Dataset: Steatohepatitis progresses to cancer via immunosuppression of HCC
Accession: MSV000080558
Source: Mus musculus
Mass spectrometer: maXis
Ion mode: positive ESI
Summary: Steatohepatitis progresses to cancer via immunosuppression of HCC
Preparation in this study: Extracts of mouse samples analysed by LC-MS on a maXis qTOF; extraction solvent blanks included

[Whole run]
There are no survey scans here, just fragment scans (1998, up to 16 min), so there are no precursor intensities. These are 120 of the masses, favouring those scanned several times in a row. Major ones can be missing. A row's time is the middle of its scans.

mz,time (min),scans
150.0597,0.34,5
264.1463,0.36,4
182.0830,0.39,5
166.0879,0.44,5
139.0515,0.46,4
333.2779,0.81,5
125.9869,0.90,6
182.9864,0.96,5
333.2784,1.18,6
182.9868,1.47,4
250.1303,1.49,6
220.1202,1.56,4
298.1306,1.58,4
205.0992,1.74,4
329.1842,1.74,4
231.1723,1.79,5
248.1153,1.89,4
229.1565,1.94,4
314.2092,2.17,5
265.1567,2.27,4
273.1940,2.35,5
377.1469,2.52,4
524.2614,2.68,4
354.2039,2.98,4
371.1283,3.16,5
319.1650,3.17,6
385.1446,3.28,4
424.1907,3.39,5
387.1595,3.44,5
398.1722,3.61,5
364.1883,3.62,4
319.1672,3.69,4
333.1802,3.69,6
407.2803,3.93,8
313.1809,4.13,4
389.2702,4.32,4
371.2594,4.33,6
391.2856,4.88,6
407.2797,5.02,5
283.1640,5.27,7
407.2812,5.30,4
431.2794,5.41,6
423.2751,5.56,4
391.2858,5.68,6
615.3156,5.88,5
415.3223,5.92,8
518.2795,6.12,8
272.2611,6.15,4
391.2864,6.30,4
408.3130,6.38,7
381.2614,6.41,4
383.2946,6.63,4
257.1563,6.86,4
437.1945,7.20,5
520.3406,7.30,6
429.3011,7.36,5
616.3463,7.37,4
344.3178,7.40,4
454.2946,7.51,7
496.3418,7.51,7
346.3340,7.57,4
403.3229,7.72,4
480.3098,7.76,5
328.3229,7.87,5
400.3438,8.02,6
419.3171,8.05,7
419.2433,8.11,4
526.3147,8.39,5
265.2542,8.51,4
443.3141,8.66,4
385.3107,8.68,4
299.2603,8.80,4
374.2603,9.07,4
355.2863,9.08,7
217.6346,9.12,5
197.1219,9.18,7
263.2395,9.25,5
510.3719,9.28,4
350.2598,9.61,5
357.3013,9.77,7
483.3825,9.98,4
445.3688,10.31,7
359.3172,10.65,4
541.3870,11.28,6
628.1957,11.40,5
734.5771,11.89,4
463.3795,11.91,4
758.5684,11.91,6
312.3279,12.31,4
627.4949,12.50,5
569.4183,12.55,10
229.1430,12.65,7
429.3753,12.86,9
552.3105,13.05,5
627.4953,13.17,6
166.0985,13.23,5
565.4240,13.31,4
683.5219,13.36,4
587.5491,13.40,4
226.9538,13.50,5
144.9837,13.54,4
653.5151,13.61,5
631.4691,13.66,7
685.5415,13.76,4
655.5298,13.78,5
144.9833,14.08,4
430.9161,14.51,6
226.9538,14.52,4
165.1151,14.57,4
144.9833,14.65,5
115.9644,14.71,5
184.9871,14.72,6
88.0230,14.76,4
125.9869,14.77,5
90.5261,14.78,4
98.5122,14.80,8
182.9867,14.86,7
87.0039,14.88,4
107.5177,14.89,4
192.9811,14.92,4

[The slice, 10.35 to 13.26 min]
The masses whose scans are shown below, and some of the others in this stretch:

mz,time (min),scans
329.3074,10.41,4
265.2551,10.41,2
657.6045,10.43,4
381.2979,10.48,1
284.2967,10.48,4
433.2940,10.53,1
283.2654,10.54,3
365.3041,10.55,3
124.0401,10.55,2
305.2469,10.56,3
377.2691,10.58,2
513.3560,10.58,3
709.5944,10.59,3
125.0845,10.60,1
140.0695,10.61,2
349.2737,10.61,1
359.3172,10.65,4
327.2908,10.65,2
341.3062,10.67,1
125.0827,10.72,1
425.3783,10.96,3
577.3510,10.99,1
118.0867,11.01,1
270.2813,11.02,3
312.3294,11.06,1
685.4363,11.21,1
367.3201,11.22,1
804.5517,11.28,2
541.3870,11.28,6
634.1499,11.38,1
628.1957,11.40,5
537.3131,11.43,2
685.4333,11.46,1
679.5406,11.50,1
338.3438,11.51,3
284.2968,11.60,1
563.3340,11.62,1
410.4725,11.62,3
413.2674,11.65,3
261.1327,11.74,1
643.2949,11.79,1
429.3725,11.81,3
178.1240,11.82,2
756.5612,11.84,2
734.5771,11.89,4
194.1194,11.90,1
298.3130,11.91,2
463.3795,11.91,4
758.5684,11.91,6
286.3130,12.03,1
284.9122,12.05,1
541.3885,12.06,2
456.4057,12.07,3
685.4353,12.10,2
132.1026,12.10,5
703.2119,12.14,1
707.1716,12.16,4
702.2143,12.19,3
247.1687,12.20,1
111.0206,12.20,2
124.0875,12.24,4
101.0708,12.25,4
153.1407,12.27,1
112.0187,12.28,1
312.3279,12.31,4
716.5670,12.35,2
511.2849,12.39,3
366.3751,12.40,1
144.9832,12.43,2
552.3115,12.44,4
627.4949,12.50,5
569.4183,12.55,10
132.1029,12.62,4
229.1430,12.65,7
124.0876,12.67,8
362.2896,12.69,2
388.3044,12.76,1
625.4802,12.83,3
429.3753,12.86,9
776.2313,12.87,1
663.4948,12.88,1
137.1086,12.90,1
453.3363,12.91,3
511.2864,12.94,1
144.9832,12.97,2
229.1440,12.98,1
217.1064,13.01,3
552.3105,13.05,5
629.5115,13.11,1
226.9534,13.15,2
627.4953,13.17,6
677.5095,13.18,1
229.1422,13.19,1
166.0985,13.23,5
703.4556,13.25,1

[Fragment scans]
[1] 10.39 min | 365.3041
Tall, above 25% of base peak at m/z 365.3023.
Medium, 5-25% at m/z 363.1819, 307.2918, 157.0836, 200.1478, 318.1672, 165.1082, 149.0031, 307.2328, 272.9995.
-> Tentative composition C21H42NaO3+. This scan alone may not settle the call.

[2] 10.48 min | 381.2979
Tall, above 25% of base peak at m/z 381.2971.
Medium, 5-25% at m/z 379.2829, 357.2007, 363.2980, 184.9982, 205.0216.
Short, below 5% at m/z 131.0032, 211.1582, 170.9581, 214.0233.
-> Tentative composition C21H42NaO4+. This scan alone may not settle the call.

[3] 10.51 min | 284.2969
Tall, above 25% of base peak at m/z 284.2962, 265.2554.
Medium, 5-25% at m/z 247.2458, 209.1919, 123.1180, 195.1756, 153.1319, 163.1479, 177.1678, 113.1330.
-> Tentative composition C18H38NO+. This scan alone may not settle the call.

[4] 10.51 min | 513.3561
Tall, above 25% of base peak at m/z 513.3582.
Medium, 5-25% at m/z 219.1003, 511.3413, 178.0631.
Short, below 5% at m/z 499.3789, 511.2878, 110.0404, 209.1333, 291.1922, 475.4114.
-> Tentative composition C30H50NaO5+. This scan alone may not settle the call.

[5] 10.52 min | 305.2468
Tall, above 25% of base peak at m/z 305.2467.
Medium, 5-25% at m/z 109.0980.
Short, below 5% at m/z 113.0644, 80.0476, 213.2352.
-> Tentative composition C20H33O2+. This scan alone may not settle the call.

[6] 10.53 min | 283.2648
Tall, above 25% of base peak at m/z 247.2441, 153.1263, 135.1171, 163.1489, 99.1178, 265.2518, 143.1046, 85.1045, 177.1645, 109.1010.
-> Composition C18H35O2+; not identified further. Much of the strong signal is not assigned to this ion.

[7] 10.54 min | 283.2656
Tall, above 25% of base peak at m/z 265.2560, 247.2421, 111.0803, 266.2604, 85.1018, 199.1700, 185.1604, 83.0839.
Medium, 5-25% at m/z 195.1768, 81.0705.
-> Composition C18H35O2+; not identified further.

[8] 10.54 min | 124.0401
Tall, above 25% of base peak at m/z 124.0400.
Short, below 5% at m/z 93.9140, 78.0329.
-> Composition C6H6NO2+; not identified further. This scan alone may not settle the call.

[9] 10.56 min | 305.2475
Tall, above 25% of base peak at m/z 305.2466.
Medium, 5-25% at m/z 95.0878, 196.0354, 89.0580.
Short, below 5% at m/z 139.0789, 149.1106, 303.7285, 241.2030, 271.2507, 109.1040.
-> Tentative composition C20H33O2+. This scan alone may not settle the call.

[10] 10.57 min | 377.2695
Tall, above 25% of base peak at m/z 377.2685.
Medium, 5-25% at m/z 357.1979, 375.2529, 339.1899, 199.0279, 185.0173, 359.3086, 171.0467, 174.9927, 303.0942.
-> Tentative composition C21H38NaO4+. This ion alone may not settle the call.

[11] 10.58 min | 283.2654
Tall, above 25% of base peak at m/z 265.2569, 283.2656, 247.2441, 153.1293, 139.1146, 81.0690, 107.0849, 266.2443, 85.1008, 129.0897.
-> Tentative composition C18H35O2+.

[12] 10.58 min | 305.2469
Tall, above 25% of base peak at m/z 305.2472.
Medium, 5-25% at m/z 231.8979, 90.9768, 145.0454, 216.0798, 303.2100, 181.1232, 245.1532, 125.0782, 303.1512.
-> Tentative composition C20H33O2+. This scan alone may not settle the call.

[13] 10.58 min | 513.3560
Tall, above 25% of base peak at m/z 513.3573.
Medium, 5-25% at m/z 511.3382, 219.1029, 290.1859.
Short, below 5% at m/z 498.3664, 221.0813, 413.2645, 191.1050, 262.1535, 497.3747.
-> Tentative composition C30H50NaO5+. This scan alone may not settle the call.

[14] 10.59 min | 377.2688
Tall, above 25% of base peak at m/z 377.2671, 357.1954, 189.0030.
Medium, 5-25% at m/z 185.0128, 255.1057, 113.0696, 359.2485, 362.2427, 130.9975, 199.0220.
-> Tentative composition C21H38NaO4+. This ion alone may not settle the call. Much of the strong signal is not assigned to this ion.

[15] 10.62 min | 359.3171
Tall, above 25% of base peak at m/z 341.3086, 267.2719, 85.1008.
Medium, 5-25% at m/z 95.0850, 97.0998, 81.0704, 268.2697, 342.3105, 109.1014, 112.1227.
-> Likely the lipid MG 18:0 (C21H42O4, [M+H]+).
Assigned peaks: 81.0704 = C6H9+; 85.1008 = C6H13+; 95.0850 = C7H11+; 97.0998 = C7H13+; 109.1014 = C8H13+; 341.3086 = C21H41O3+

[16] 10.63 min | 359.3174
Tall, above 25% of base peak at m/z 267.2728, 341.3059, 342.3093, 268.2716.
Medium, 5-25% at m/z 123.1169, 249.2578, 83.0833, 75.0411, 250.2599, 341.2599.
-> Composition C21H43O4+; not identified further. This scan alone may not settle the call. Much of the strong signal is not assigned to this ion.

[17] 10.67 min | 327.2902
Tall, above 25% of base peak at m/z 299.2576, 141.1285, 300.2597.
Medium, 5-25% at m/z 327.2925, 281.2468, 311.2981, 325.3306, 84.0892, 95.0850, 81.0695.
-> Tentative composition C20H39O3+.
Assigned peaks: 81.0695 = C6H9+; 95.0850 = C7H11+; 141.1285 = C9H17O+; 281.2468 = C18H33O2+; 299.2576 = C18H35O3+; 327.2925 = C20H39O3+ (precursor)

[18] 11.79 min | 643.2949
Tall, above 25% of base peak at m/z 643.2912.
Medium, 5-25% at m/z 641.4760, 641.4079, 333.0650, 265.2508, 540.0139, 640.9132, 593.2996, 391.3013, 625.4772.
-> Composition C33H50NaO7P2+; not identified further. This ion alone may not settle the call.

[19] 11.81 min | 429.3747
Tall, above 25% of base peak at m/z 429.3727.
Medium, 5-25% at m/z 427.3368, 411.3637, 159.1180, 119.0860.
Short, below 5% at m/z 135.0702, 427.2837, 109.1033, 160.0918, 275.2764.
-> Tentative composition C29H49O2+.

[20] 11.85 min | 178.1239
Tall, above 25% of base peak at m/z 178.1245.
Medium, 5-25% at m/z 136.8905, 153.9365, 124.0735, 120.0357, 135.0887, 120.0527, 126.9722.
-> Tentative composition C11H16NO+. This scan alone may not settle the call.

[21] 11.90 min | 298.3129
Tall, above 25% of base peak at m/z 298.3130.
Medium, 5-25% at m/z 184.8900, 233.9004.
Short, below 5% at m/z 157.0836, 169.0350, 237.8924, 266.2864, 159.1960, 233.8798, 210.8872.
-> Tentative composition C19H40NO+. This scan alone may not settle the call.

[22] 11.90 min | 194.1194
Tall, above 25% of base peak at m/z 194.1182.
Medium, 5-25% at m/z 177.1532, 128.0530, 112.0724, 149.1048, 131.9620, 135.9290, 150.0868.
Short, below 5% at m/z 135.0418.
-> Tentative composition C11H16NO2+. This scan alone may not settle the call.

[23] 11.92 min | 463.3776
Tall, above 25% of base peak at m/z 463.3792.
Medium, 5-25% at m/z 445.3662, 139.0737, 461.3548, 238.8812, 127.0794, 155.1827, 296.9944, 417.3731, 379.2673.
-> Tentative composition C29H51O4+.

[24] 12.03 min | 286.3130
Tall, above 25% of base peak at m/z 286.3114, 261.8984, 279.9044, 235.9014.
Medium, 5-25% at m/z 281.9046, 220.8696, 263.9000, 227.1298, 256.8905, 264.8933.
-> Tentative composition C18H40NO+. This scan alone may not settle the call. Much of the strong signal is not assigned to this ion.

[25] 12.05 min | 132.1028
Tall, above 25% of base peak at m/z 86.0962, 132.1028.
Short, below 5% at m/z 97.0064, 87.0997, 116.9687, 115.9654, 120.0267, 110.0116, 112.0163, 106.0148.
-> Likely formula C6H13NO2 ([M+H]+, ion C6H14NO2+). Likely class: Carboxylic acids and derivatives. This scan alone may not settle the call.
Assigned peaks: 86.0962 = C5H12N+; 132.1028 = C6H14NO2+ (precursor)
Possible structures for C6H13NO2 [M+H]+ (probability): Leucine, CC(C)CC(N)C(=O)O: 47%; Isoleucine, CCC(C)C(N)C(=O)O: 6%; other: 47%

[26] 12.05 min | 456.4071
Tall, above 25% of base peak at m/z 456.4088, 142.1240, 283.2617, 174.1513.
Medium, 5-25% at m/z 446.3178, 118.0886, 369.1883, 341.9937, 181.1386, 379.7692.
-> Tentative composition C27H54NO4+.
Assigned peaks: 142.1240 = C8H16NO+; 283.2617 = C18H35O2+; 456.4088 = C27H54NO4+ (precursor)

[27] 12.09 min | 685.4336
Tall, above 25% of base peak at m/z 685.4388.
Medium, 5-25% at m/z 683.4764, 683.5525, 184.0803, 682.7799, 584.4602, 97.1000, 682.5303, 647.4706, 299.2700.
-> Composition C42H63NaO4P+; not identified further. This ion alone may not settle the call.

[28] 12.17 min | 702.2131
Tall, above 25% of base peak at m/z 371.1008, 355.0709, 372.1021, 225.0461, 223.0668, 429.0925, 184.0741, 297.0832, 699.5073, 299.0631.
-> Likely siloxane background ion. This scan alone may not settle the call.

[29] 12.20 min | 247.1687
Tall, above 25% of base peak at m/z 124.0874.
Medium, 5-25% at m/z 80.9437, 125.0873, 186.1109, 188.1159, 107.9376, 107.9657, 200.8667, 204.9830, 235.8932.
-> Tentative composition C12H19N6+. This scan alone may not settle the call.
Assigned peaks: 124.0874 = C6H10N3+; 188.1159 = C11H14N3+

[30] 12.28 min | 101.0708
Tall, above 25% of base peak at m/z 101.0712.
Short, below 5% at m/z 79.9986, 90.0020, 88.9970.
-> Tentative composition C4H9N2O+. This scan alone may not settle the call.

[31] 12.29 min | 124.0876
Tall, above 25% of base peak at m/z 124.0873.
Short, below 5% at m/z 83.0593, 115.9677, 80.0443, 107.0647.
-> Tentative composition C6H10N3+.

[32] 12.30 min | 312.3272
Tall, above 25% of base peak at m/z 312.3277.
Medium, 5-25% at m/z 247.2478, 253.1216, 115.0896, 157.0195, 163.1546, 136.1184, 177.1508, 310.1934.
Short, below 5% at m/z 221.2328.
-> Tentative composition C20H42NO+. This scan alone may not settle the call.

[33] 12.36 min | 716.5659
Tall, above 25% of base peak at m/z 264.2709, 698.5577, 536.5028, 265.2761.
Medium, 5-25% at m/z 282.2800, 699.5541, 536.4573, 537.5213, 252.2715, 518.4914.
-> Likely formula C40H77NO9 ([M+H]+, ion C40H78NO9+). Likely class: Sphingolipids.
Assigned peaks: 264.2709 = C18H34N+; 282.2800 = C18H36NO+; 518.4914 = C34H64NO2+; 536.5028 = C34H66NO3+; 537.5213 = C35H69O3+; 698.5577 = C40H76NO8+

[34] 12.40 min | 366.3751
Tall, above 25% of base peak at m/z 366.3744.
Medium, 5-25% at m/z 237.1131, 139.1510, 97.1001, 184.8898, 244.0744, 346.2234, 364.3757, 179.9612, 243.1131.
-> Composition C24H48NO+; not identified further. This scan alone may not settle the call.

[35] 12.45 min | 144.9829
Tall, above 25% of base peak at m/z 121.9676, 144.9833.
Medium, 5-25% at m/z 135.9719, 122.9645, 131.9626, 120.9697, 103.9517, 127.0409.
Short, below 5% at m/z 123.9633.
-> Tentative composition C5H2N2NaS+. This scan alone may not settle the call. Much of the strong signal is not assigned to this ion.

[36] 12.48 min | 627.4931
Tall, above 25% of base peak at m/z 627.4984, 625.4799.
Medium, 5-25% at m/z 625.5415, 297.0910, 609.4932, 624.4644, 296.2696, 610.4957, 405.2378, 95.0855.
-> Tentative composition C40H67O5+. This scan alone may not settle the call.

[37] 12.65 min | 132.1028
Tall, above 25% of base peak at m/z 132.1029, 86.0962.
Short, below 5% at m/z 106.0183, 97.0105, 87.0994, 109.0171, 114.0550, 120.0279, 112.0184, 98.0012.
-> Likely formula C6H13NO2 ([M+H]+, ion C6H14NO2+). Likely class: Carboxylic acids and derivatives. This scan alone may not settle the call.
Assigned peaks: 86.0962 = C5H12N+; 132.1029 = C6H14NO2+ (precursor)
Possible structures for C6H13NO2 [M+H]+ (probability): Leucine, CC(C)CC(N)C(=O)O: 25%; Isoleucine, CCC(C)C(N)C(=O)O: 3%; other: 72%

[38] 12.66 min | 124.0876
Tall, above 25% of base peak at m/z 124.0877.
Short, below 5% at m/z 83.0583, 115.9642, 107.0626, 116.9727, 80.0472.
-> Composition C6H10N3+; not identified further. This scan alone may not settle the call.

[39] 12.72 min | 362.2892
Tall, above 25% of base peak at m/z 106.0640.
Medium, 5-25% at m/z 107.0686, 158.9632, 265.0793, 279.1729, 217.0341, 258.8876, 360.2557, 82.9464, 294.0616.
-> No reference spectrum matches. Ranked ion formulas (unconfirmed): C19H40NO5+ 0.10.

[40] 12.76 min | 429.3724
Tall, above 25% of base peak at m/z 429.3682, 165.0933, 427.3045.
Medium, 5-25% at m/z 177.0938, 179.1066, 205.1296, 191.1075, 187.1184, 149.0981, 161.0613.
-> Tentative composition C29H49O2+.

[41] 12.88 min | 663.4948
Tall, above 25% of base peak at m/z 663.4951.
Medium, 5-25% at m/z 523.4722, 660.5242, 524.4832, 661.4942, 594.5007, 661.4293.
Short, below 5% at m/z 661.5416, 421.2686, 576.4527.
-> Tentative composition C36H72O8P+.

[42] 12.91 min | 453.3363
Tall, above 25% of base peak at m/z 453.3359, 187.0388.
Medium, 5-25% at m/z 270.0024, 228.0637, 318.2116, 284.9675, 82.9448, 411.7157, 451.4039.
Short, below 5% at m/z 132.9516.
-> Tentative composition C30H45O3+. This scan alone may not settle the call.
Assigned peaks: 187.0388 = C11H7O3+; 453.3359 = C30H45O3+ (precursor)

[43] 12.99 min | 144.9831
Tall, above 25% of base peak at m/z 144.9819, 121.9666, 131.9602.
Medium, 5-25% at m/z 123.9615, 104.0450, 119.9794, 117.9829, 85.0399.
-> Likely inorganic or metal-containing ion.

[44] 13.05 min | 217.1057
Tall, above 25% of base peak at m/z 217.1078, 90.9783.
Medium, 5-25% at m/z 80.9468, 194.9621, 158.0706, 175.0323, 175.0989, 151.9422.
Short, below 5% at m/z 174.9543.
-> Likely inorganic or metal-containing ion. This scan alone may not settle the call.

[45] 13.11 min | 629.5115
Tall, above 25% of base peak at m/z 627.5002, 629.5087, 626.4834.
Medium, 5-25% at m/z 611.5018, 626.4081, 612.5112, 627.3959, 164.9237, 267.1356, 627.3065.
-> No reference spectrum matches. Ranked ion formulas (unconfirmed): C35H69N2O7+ 0.42. Precursor loses H2O to 611.5018.

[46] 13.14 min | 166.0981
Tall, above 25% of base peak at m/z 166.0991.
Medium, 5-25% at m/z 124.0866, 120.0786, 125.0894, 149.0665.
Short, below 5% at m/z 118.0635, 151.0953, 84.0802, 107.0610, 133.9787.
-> Composition C8H12N3O+; not identified further. This scan alone may not settle the call.

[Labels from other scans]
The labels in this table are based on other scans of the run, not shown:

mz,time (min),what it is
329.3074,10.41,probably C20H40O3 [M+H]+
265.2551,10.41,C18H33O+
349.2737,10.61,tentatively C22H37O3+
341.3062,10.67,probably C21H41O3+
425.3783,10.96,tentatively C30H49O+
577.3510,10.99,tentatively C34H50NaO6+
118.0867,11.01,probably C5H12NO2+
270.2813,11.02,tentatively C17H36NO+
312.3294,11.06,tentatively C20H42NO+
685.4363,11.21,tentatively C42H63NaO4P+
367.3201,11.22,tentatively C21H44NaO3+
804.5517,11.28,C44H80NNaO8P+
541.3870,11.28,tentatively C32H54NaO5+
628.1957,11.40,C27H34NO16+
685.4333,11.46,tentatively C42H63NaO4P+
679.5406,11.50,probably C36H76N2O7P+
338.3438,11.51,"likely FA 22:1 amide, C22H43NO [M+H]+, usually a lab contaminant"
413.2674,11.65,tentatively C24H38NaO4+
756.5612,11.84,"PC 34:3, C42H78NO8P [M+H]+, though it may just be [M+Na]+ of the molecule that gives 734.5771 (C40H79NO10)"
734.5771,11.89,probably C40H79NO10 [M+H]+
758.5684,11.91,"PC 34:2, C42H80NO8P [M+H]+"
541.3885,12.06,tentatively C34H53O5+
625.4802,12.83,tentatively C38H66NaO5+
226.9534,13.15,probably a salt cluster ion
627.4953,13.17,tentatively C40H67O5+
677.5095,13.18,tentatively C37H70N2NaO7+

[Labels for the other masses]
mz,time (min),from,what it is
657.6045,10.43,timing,probably [2M+H]+ of the molecule that gives 329.3074 (C20H40O3)
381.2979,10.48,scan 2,tentatively C21H42NaO4+
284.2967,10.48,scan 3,tentatively C18H38NO+
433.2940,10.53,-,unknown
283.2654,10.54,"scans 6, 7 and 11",probably C18H35O2+ (the spectrum may be mixed)
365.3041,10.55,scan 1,tentatively C21H42NaO3+
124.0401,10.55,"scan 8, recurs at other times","probably C6H6NO2+ (perhaps background, or a peak's tail)"
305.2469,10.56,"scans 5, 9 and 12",tentatively C20H33O2+
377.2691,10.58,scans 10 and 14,tentatively C21H38NaO4+
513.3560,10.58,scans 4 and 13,tentatively C30H50NaO5+
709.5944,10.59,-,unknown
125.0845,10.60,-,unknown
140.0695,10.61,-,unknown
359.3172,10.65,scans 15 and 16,"likely MG 18:0, C21H42O4 [M+H]+"
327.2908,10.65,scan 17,tentatively C20H39O3+
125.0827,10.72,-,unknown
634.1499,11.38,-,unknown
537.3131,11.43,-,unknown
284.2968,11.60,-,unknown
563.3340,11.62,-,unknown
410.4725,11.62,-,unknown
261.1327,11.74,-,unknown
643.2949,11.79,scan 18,probably C33H50NaO7P2+
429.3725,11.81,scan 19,tentatively C29H49O2+
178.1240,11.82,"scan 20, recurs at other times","tentatively C11H16NO+ (perhaps background, or a peak's tail)"
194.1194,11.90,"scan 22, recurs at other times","tentatively C11H16NO2+ (perhaps background, or a peak's tail)"
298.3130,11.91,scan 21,tentatively C19H40NO+
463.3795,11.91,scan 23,tentatively C29H51O4+
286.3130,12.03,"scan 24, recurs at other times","tentatively C18H40NO+ (the spectrum may be mixed) (perhaps background, or a peak's tail)"
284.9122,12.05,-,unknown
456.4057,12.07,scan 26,tentatively C27H54NO4+
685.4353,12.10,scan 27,probably C42H63NaO4P+
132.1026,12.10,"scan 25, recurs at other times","probably C6H13NO2 [M+H]+ (perhaps background, or a peak's tail)"
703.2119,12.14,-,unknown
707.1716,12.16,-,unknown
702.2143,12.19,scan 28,probably a siloxane background ion
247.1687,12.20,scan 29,tentatively C12H19N6+
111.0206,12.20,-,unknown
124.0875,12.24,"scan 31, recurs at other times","tentatively C6H10N3+ (perhaps background, or a peak's tail)"
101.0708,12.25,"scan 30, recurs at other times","tentatively C4H9N2O+ (perhaps background, or a peak's tail)"
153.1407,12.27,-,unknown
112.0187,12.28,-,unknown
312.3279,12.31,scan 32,tentatively C20H42NO+
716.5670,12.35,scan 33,probably C40H77NO9 [M+H]+
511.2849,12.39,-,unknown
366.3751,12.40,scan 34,probably C24H48NO+
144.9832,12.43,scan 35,tentatively C5H2N2NaS+ (the spectrum may be mixed)
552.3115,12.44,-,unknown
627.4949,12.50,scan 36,tentatively C40H67O5+
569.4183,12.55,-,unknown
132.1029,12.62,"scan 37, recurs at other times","probably C6H13NO2 [M+H]+ (perhaps background, or a peak's tail)"
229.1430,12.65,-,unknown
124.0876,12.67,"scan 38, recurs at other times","probably C6H10N3+ (perhaps background, or a peak's tail)"
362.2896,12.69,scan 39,unknown
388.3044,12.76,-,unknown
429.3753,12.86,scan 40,tentatively C29H49O2+
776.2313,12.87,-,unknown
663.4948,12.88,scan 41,tentatively C36H72O8P+
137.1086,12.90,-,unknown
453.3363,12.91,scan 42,tentatively C30H45O3+
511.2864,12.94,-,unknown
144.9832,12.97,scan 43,probably an inorganic or metal-containing ion
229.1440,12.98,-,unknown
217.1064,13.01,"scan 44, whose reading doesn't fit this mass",unknown
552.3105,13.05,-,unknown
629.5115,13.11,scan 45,unknown
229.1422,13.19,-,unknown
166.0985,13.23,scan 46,probably C8H12N3O+
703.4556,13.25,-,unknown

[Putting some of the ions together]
- At 10.41 min, 2 masses probably come from one molecule, C20H40O3: 329.3074 [M+H]+ and 657.6045 [2M+H]+.